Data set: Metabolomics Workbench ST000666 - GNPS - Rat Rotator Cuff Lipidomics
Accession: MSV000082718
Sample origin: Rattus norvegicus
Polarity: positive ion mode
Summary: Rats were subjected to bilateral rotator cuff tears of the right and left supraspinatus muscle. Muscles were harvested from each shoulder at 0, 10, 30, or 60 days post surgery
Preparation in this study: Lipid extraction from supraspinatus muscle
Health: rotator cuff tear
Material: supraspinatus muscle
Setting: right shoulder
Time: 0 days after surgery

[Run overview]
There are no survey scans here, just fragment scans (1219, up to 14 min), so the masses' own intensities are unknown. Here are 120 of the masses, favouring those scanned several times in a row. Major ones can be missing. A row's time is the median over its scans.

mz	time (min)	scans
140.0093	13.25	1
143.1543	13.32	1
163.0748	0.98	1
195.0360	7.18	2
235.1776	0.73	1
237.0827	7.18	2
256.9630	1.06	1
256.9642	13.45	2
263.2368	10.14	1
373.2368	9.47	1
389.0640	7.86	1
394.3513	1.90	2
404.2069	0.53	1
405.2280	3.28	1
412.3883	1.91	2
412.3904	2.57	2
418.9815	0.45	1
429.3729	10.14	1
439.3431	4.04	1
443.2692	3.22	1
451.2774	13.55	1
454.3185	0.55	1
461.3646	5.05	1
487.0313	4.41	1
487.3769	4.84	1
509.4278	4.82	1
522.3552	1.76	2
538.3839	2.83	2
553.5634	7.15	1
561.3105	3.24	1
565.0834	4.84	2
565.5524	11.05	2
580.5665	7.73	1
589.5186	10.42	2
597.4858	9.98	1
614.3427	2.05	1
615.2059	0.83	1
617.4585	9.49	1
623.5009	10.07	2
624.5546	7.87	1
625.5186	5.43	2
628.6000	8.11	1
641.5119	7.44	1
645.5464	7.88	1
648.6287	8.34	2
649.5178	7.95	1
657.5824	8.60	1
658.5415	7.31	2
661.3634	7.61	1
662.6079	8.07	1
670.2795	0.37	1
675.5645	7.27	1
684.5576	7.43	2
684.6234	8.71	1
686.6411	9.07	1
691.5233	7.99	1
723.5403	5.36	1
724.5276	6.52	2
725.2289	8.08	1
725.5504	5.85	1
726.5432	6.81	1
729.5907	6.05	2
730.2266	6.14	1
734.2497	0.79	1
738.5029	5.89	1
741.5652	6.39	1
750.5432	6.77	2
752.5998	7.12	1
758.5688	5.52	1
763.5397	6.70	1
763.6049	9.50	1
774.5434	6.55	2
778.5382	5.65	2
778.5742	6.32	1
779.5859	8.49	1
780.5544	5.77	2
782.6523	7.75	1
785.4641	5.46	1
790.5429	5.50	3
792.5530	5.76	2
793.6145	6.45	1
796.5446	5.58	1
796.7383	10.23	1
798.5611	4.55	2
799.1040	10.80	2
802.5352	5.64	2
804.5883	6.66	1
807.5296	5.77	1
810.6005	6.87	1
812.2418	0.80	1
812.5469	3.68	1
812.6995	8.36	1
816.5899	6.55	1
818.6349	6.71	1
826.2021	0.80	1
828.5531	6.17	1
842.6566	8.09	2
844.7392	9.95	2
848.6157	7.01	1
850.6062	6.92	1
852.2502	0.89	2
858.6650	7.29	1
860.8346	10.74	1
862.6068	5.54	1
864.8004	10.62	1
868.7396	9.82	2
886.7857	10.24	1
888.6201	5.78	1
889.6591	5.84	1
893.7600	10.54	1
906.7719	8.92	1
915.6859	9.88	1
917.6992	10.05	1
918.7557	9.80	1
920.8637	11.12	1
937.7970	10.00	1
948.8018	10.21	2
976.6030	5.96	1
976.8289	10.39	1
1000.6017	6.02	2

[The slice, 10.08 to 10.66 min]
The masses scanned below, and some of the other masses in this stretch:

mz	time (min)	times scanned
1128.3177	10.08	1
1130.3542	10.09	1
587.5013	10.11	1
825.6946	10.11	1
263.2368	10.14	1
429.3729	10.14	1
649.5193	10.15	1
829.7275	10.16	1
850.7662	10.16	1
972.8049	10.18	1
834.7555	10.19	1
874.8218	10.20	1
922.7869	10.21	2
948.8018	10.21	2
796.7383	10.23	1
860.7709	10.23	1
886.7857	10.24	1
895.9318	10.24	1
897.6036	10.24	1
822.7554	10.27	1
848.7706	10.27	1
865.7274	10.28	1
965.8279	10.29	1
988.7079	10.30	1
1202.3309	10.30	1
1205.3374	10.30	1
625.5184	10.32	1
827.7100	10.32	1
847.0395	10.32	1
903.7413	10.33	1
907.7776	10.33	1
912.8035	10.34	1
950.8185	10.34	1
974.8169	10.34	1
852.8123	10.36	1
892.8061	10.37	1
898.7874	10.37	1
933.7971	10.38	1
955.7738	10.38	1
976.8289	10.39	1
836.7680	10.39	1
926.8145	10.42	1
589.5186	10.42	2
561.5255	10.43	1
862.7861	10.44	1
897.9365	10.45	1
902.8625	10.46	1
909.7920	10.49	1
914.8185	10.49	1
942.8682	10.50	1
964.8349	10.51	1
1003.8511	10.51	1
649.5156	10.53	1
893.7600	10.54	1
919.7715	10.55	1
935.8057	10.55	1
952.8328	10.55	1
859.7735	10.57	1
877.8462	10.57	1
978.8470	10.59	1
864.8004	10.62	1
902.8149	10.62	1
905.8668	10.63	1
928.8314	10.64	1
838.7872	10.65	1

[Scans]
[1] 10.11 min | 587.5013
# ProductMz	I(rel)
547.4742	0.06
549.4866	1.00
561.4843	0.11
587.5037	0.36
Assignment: Tentatively 12-hydroxy stearic acid-C18:1, CCCCCCCCC=CCCCCCCCC(=O)OC(CCCCCC)CCCCCCCCCCC(=O)O or a related isomer (C36H68O4, [M+Na]+). Likely class: Fatty Acyls.
Candidates for C36H68O4 [M+Na]+, with the chance of each: 0.11 12-hydroxy stearic acid-C18:1, CCCCCCCCC=CCCCCCCCC(=O)OC(CCCCCC)CCCCCCCCCCC(=O)O; 0.06 10-[(Z)-octadec-9-enoyl]oxyoctadecanoic acid, CCCCCCCCC=CCCCCCCCC(=O)OC(CCCCCCCC)CCCCCCCCC(=O)O; 0.06 FAHFA 36:1, CCCCCCCCC=CCCCCCCCC(=O)OC(CCCCCCCCC)CCCCCCCC(=O)O; 0.06 13-(9Z-octadecenoyloxy)-octadecanoate, CCCCCCCCC=CCCCCCCCC(=O)OC(CCCCC)CCCCCCCCCCCC(=O)O; 0.05 5-(9Z-octadecenoyloxy)-octadecanoate, CCCCCCCCC=CCCCCCCCC(=O)OC(CCCCCCCCCCCCC)CCCC(=O)O; 0.66 not listed
Peak formulas, by exact mass: 587.5037 = precursor; 561.4843 = C34H66NaO4+ loss of C2H2

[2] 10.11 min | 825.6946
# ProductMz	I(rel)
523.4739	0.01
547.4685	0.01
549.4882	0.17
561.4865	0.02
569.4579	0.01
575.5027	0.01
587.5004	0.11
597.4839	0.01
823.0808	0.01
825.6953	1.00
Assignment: Ion formula probably C51H94NaO6+.
Peak formulas, by exact mass: 825.6953 = precursor; 597.4839 = C37H66NaO4+; 547.4685 = C33H64NaO4+

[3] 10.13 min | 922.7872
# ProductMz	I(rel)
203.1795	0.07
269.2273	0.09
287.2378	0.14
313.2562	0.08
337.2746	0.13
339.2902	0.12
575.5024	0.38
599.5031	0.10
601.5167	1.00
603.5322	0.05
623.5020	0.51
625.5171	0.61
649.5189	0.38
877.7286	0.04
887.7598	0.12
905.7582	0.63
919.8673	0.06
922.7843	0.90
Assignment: triacylglycerol; TG 56:7; C59H100O6; [M+NH4]+. Sum composition; the individual chains are not resolved.
Peak formulas, by exact mass: 922.7843 = precursor; 905.7582 = C59H101O6+ loss of NH3; 877.7286 = C57H97O6+ loss of C2H7N; 649.5189 = C43H69O4+; 625.5171 = C41H69O4+; 623.5020 = C41H67O4+; 603.5322 = C39H71O4+; 601.5167 = C39H69O4+; 599.5031 = C39H67O4+; 575.5024 = C37H67O4+; 339.2902 = C21H39O3+; 337.2746 = C21H37O3+; 287.2378 = C20H31O+; 269.2273 = C20H29+; 203.1795 = C15H23+

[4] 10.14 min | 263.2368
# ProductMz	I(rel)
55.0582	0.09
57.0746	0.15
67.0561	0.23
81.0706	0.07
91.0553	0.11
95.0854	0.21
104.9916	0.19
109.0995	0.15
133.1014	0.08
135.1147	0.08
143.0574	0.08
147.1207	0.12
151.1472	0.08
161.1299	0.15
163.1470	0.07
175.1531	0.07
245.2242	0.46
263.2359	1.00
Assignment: Ion formula C18H31O+; adduct and structure open. This scan alone may not settle the call.

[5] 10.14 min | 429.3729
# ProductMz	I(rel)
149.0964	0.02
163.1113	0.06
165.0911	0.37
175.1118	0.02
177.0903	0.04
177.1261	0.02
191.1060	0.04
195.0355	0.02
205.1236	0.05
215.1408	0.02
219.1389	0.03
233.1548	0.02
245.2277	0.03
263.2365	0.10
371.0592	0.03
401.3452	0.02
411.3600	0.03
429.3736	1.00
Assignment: Ion formula C29H49O2+; adduct and structure open. Likely class: Prenol lipids.
Peak formulas, by exact mass: 429.3736 = precursor; 411.3600 = C29H47O+ loss of H2O; 263.2365 = C18H31O+ loss of C11H18O; 245.2277 = C18H29+ loss of C11H20O2; 233.1548 = C15H21O2+ loss of C14H28; 219.1389 = C14H19O2+; 191.1060 = C12H15O2+; 177.0903 = C11H13O2+; 175.1118 = C12H15O+; 165.0911 = C10H13O2+; 163.1113 = C11H15O+; 149.0964 = C10H13O+

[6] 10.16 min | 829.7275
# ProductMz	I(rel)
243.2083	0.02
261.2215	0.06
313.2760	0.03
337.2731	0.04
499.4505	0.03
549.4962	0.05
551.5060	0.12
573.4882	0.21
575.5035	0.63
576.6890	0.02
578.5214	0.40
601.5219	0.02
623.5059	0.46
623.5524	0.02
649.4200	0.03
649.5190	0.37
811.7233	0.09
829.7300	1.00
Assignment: Ion formula probably C53H97O6+.

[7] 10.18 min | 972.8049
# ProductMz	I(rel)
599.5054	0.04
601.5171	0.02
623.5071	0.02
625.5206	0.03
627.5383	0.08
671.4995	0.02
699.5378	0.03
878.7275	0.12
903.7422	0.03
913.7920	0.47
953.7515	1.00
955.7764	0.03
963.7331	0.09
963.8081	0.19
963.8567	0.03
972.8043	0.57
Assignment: Ion formula C63H106NO6+; adduct and structure open. This scan alone may not settle the call. Some main peaks are unassigned, so the spectrum may be mixed.

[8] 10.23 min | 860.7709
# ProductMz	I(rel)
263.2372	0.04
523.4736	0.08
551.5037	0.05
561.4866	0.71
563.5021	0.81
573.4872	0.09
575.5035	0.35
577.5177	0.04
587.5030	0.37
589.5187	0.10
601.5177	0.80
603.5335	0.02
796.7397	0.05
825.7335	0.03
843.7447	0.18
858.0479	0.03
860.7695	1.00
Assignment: Lipid: TG 51:3 (C54H98O6, [M+NH4]+).
Peak formulas, by exact mass: 860.7695 = precursor; 843.7447 = C54H99O6+ loss of NH3; 796.7397 = C49H98NO6+ loss of C5H4; 601.5177 = C39H69O4+; 589.5187 = C38H69O4+; 587.5030 = C38H67O4+; 577.5177 = C37H69O4+; 575.5035 = C37H67O4+; 573.4872 = C37H65O4+; 563.5021 = C36H67O4+; 561.4866 = C36H65O4+; 551.5037 = C35H67O4+; 523.4736 = C33H63O4+; 263.2372 = C18H31O+

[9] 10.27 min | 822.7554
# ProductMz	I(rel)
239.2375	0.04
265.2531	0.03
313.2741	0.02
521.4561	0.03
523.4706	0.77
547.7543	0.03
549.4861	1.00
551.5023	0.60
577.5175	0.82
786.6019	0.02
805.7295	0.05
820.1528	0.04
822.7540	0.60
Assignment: Level 3: TG 48:1 | C51H96O6 | [M+NH4]+.
Peak formulas, by exact mass: 822.7540 = precursor; 805.7295 = C51H97O6+ loss of NH3; 577.5175 = C37H69O4+; 551.5023 = C35H67O4+; 549.4861 = C35H65O4+; 523.4706 = C33H63O4+

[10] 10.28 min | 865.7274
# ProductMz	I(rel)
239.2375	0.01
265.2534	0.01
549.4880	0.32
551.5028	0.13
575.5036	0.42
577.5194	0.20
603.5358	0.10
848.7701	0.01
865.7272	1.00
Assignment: Appears at about the same time as scan 8, and the two masses fit one molecule, C54H98O6, as [M+NH4]+ there and [M+Na]+ here. That would make the ion C54H98NaO6+.
Peak formulas, by exact mass: 865.7272 = precursor; 603.5358 = C39H71O4+

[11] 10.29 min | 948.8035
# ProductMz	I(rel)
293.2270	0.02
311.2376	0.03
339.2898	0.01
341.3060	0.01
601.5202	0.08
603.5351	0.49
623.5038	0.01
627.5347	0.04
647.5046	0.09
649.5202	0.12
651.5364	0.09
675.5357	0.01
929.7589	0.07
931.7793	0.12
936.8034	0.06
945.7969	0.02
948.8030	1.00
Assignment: Level 3: TG 58:8 | C61H102O6 | [M+NH4]+. Only the total of carbons and double bonds is known.
Peak formulas, by exact mass: 948.8030 = precursor; 931.7793 = C61H103O6+ loss of NH3; 651.5364 = C43H71O4+; 649.5202 = C43H69O4+; 647.5046 = C43H67O4+; 627.5347 = C41H71O4+; 603.5351 = C39H71O4+; 601.5202 = C39H69O4+; 311.2376 = C22H31O+

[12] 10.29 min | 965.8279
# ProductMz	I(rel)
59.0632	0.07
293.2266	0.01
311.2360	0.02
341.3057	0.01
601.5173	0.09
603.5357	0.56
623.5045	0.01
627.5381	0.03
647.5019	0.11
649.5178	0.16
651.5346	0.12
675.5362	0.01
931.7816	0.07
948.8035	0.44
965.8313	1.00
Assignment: Ion formula probably C61H109N2O6+.
Peak formulas, by exact mass: 965.8313 = precursor; 948.8035 = C61H106NO6+ loss of NH3; 931.7816 = C60H103N2O5+; 651.5346 = C43H71O4+; 647.5019 = C38H67N2O6+; 627.5381 = C41H71O4+; 603.5357 = C39H71O4+

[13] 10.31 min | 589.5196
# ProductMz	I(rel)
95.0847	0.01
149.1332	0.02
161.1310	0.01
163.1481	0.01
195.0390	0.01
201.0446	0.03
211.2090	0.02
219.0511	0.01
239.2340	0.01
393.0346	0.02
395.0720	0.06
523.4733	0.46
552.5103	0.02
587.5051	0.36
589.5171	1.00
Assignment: Ion formula probably C38H69O4+.
Peak formulas, by exact mass: 589.5171 = precursor; 523.4733 = C33H63O4+ loss of C5H6

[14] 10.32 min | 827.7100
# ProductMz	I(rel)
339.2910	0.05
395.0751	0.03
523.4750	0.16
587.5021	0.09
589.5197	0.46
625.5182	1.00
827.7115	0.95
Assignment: Comes out with scan 9, and together they fit one molecule, C51H96O6, as [M+NH4]+ there and [M+Na]+ here. That would make the ion C51H96NaO6+.
Peak formulas, by exact mass: 827.7115 = precursor; 625.5182 = C39H70NaO4+; 523.4750 = C33H63O4+; 339.2910 = C21H39O3+

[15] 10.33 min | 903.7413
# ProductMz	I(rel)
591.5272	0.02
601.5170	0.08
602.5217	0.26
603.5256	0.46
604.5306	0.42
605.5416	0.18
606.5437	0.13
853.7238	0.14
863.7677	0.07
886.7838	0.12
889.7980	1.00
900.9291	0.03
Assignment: Ion formula C57H100NaO6+; adduct and structure open. Another ion of the same compound would help confirm this.

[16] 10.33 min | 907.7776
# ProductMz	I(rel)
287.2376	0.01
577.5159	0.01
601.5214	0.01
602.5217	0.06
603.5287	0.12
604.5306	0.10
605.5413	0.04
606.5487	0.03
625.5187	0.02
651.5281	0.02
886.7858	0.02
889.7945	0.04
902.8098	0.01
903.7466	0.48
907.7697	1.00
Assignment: Ion formula probably C59H103O6+.

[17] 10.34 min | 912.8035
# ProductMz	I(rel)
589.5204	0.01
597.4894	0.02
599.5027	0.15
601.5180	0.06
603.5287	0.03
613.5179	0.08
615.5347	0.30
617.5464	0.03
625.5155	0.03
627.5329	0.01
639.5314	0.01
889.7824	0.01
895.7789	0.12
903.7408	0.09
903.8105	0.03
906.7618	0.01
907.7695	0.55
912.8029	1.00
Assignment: [M+NH4]+ of TG 55:5, C58H102O6 (rule-based lipid annotation).
Peak formulas, by exact mass: 912.8029 = precursor; 895.7789 = C58H103O6+ loss of NH3; 615.5347 = C40H71O4+; 613.5179 = C40H69O4+; 601.5180 = C39H69O4+; 599.5027 = C39H67O4+

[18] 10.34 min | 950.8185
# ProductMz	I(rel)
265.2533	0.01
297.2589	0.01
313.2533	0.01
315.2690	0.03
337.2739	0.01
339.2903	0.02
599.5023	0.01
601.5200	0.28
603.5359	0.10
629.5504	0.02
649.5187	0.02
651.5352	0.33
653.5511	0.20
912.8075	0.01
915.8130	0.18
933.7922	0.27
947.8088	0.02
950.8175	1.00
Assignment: triacylglycerol; TG 58:7; C61H104O6; [M+NH4]+. Sum composition; the individual chains are not resolved.
Peak formulas, by exact mass: 950.8175 = precursor; 933.7922 = C61H105O6+ loss of NH3; 653.5511 = C43H73O4+; 651.5352 = C43H71O4+; 649.5187 = C43H69O4+; 629.5504 = C41H73O4+; 603.5359 = C39H71O4+; 601.5200 = C39H69O4+; 339.2903 = C21H39O3+; 315.2690 = C22H35O+

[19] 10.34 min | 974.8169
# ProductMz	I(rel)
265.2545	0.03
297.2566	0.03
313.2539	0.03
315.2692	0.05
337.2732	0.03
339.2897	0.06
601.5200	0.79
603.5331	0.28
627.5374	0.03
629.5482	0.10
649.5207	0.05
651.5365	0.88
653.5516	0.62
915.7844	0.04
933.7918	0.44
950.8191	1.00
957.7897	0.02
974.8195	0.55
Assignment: Ion formula C63H108NO6+; adduct and structure open. Likely class: Glycerolipids.
Peak formulas, by exact mass: 974.8195 = precursor; 933.7918 = C61H105O6+ loss of C2H3N; 915.7844 = C61H103O5+ loss of C2H5NO; 653.5516 = C43H73O4+; 651.5365 = C43H71O4+; 649.5207 = C43H69O4+; 629.5482 = C41H73O4+; 603.5331 = C39H71O4+; 601.5200 = C39H69O4+; 339.2897 = C21H39O3+; 315.2692 = C22H35O+

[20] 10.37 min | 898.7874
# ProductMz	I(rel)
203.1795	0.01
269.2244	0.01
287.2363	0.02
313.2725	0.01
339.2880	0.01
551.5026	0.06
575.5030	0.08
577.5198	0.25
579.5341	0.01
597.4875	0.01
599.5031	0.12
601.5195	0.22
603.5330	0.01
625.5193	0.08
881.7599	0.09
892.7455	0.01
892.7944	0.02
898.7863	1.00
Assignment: triacylglycerol; TG 54:5; C57H100O6; [M+NH4]+.
Peak formulas, by exact mass: 898.7863 = precursor; 881.7599 = C57H101O6+ loss of NH3; 625.5193 = C41H69O4+; 603.5330 = C39H71O4+; 601.5195 = C39H69O4+; 599.5031 = C39H67O4+; 579.5341 = C37H71O4+; 577.5198 = C37H69O4+; 575.5030 = C37H67O4+; 551.5026 = C35H67O4+; 339.2880 = C21H39O3+; 313.2725 = C19H37O3+; 287.2363 = C20H31O+

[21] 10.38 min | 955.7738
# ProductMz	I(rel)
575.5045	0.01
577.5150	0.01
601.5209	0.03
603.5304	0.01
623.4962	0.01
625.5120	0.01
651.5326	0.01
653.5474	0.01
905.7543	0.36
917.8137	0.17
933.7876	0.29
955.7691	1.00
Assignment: Comes out with scan 18, and together they fit one molecule, C61H104O6, as [M+NH4]+ there and [M+Na]+ here. So this ion is probably C61H104NaO6+.

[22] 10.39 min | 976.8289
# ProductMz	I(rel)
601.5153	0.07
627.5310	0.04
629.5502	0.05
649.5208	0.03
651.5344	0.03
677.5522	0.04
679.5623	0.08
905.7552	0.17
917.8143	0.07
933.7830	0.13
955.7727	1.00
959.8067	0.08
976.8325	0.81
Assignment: Ion formula probably C63H110NO6+.

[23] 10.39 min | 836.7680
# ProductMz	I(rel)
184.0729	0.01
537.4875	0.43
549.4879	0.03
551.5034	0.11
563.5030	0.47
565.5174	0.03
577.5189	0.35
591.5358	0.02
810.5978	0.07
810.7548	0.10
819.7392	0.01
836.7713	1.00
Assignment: Ion formula C52H102NO6+; adduct and structure open. Likely class: Glycerolipids.
Peak formulas, by exact mass: 836.7713 = precursor; 810.7548 = C50H100NO6+ loss of C2H2; 591.5358 = C38H71O4+; 577.5189 = C37H69O4+; 565.5174 = C36H69O4+; 563.5030 = C36H67O4+; 551.5034 = C35H67O4+; 549.4879 = C35H65O4+; 537.4875 = C34H65O4+

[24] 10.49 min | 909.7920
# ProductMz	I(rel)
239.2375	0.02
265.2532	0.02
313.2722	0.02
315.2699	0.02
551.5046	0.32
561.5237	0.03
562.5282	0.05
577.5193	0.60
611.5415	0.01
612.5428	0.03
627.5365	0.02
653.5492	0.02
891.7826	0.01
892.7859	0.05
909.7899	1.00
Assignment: Ion formula probably C59H105O6+.
Peak formulas, by exact mass: 909.7899 = precursor; 577.5193 = C37H69O4+; 561.5237 = C37H69O3+; 551.5046 = C35H67O4+

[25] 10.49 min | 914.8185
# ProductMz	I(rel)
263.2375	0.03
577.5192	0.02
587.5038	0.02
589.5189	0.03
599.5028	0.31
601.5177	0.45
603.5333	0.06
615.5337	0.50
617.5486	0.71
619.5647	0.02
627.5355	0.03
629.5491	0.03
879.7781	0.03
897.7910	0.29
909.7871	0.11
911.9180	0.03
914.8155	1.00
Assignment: [M+NH4]+ of TG 55:4, C58H104O6 (rule-based lipid annotation).
Peak formulas, by exact mass: 914.8155 = precursor; 897.7910 = C58H105O6+ loss of NH3; 879.7781 = C58H103O5+ loss of H2O + NH3; 627.5355 = C41H71O4+; 617.5486 = C40H73O4+; 615.5337 = C40H71O4+; 603.5333 = C39H71O4+; 601.5177 = C39H69O4+; 599.5028 = C39H67O4+

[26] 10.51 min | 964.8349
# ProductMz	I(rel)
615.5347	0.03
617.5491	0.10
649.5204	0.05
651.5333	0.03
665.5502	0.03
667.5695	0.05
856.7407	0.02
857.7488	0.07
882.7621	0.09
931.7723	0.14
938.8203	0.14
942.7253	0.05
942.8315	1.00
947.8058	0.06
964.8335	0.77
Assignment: Ion formula probably C62H110NO6+. Some main peaks are unassigned, so the spectrum may be mixed.

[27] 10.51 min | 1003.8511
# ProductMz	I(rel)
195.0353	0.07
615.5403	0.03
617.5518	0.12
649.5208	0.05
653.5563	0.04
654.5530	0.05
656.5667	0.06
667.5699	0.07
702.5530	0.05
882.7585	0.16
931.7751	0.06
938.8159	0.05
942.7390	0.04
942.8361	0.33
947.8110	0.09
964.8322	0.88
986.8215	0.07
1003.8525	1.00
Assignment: Ion formula probably C65H112NO6+. The selected precursor is its M+1 isotope peak.

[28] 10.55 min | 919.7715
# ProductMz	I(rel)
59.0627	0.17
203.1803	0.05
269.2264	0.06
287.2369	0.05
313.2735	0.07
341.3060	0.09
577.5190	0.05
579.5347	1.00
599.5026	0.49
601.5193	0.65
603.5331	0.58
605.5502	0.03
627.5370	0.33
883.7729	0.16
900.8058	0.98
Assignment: Comes out with scan 25, and together they fit one molecule, C58H104O6, as [M+NH4]+ there and [M+Na]+ here. That would make the ion C58H104NaO6+.
Peak formulas, by exact mass: 627.5370 = C41H71O4+; 341.3060 = C21H41O3+; 313.2735 = C19H37O3+; 287.2369 = C20H31O+; 269.2264 = C20H29+; 203.1803 = C15H23+

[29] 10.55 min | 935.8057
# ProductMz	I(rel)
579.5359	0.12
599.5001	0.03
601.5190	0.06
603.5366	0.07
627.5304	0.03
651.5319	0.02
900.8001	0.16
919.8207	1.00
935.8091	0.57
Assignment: Ion formula probably C61H107O6+. This scan alone may not settle the call. Some main peaks are unassigned, so the spectrum may be mixed.

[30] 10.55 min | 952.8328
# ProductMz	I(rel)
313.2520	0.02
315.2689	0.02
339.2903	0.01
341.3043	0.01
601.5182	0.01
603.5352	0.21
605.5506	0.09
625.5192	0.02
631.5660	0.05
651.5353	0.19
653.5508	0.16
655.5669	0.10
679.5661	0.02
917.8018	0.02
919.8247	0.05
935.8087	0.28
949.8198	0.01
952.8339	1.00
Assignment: Lipid: TG 58:6 (C61H106O6, [M+NH4]+).
Peak formulas, by exact mass: 952.8339 = precursor; 935.8087 = C61H107O6+ loss of NH3; 679.5661 = C45H75O4+; 655.5669 = C43H75O4+; 653.5508 = C43H73O4+; 651.5353 = C43H71O4+; 631.5660 = C41H75O4+; 625.5192 = C41H69O4+; 605.5506 = C39H73O4+; 603.5352 = C39H71O4+; 341.3043 = C21H41O3+; 339.2903 = C21H39O3+; 315.2689 = C22H35O+; 313.2520 = C22H33O+

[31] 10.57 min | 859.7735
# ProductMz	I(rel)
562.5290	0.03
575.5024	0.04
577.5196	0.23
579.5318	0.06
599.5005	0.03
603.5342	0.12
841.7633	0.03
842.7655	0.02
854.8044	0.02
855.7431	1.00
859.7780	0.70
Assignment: Ion formula C55H103O6+; adduct and structure open. This scan alone may not settle the call.

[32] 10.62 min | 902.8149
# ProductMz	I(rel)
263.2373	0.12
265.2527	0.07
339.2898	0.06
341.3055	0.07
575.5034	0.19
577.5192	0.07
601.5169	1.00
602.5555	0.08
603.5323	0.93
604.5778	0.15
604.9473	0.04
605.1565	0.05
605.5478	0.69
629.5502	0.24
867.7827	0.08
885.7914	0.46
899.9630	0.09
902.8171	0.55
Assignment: triacylglycerol; TG 54:3; C57H104O6; [M+NH4]+.
Peak formulas, by exact mass: 902.8171 = precursor; 885.7914 = C57H105O6+ loss of NH3; 867.7827 = C57H103O5+ loss of H2O + NH3; 629.5502 = C41H73O4+; 605.5478 = C39H73O4+; 603.5323 = C39H71O4+; 601.5169 = C39H69O4+; 577.5192 = C37H69O4+; 575.5034 = C37H67O4+; 341.3055 = C21H41O3+; 339.2898 = C21H39O3+; 265.2527 = C18H33O+; 263.2373 = C18H31O+

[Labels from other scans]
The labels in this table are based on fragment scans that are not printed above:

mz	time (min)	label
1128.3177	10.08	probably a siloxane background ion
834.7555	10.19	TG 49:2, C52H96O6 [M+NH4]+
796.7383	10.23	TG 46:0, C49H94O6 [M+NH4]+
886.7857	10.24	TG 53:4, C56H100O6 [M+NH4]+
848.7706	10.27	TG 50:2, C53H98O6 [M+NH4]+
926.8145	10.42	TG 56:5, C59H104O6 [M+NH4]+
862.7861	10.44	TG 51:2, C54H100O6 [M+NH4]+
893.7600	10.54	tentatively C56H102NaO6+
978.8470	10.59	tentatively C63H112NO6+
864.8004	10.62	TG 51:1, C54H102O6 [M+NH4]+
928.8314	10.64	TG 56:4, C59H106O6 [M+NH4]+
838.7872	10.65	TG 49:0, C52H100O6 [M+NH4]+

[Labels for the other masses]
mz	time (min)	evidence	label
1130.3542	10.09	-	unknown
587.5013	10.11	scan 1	tentatively 12-hydroxy stearic acid-C18:1 or an isomer, C36H68O4 [M+Na]+
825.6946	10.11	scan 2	tentatively C51H94NaO6+
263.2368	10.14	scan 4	probably C18H31O+
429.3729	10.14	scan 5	C29H49O2+
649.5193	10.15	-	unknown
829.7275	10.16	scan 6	tentatively C53H97O6+
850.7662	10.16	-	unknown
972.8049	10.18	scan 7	probably C63H106NO6+ (the spectrum may be mixed)
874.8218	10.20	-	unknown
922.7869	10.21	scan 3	TG 56:7, C59H100O6 [M+NH4]+
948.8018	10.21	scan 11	TG 58:8, C61H102O6 [M+NH4]+
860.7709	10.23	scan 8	TG 51:3, C54H98O6 [M+NH4]+
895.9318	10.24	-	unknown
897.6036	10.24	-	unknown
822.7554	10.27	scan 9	TG 48:1, C51H96O6 [M+NH4]+
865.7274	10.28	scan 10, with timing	probably [M+Na]+ of the molecule that gives 860.7709 (TG 51:3)
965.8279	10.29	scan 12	tentatively C61H109N2O6+
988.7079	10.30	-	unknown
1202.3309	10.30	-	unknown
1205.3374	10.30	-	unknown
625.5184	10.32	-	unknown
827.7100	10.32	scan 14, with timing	probably [M+Na]+ of the molecule that gives 822.7554 (TG 48:1)
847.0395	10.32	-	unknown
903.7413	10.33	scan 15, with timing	probably [M+Na]+ of the molecule that gives 898.7874 (TG 54:5)
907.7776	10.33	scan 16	tentatively C59H103O6+
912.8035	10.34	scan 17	TG 55:5, C58H102O6 [M+NH4]+
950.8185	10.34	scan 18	TG 58:7, C61H104O6 [M+NH4]+
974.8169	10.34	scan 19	C63H108NO6+
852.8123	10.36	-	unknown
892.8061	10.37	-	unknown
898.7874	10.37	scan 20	TG 54:5, C57H100O6 [M+NH4]+
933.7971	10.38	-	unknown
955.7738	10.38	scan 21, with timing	probably [M+Na]+ of the molecule that gives 950.8185 (TG 58:7)
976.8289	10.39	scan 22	tentatively C63H110NO6+
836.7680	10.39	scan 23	C52H102NO6+
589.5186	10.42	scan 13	tentatively C38H69O4+
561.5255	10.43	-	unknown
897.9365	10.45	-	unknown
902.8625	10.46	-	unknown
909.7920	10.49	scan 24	tentatively C59H105O6+
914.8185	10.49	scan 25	TG 55:4, C58H104O6 [M+NH4]+
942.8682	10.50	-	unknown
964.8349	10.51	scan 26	tentatively C62H110NO6+ (the spectrum may be mixed)
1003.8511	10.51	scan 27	perhaps an isotope peak of C65H112NO6+
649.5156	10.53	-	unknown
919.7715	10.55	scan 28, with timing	probably [M+Na]+ of the molecule that gives 914.8185 (TG 55:4)
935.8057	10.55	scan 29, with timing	probably [M+H]+ of the molecule that gives 952.8328 (TG 58:6)
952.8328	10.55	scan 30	TG 58:6, C61H106O6 [M+NH4]+
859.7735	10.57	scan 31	probably C55H103O6+
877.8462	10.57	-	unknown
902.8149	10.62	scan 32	TG 54:3, C57H104O6 [M+NH4]+
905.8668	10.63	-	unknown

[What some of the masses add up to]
- At 10.23 min, 2 masses probably come from one molecule, TG 51:3 (C54H98O6): 860.7709 [M+NH4]+ and 865.7274 [M+Na]+.
- At 10.27 min, 2 masses probably come from one molecule, TG 48:1 (C51H96O6): 822.7554 [M+NH4]+ and 827.7100 [M+Na]+.
- At 10.34 min, 2 masses probably come from one molecule, TG 58:7 (C61H104O6): 950.8185 [M+NH4]+ and 955.7738 [M+Na]+.
- At 10.37 min, 2 masses probably come from one molecule, TG 54:5 (C57H100O6): 898.7874 [M+NH4]+ and 903.7413 [M+Na]+.
- At 10.49 min, 2 masses probably come from one molecule, TG 55:4 (C58H104O6): 914.8185 [M+NH4]+ and 919.7715 [M+Na]+.
- At 10.55 min, 2 masses probably come from one molecule, TG 58:6 (C61H106O6): 952.8328 [M+NH4]+ and 935.8057 [M+H]+.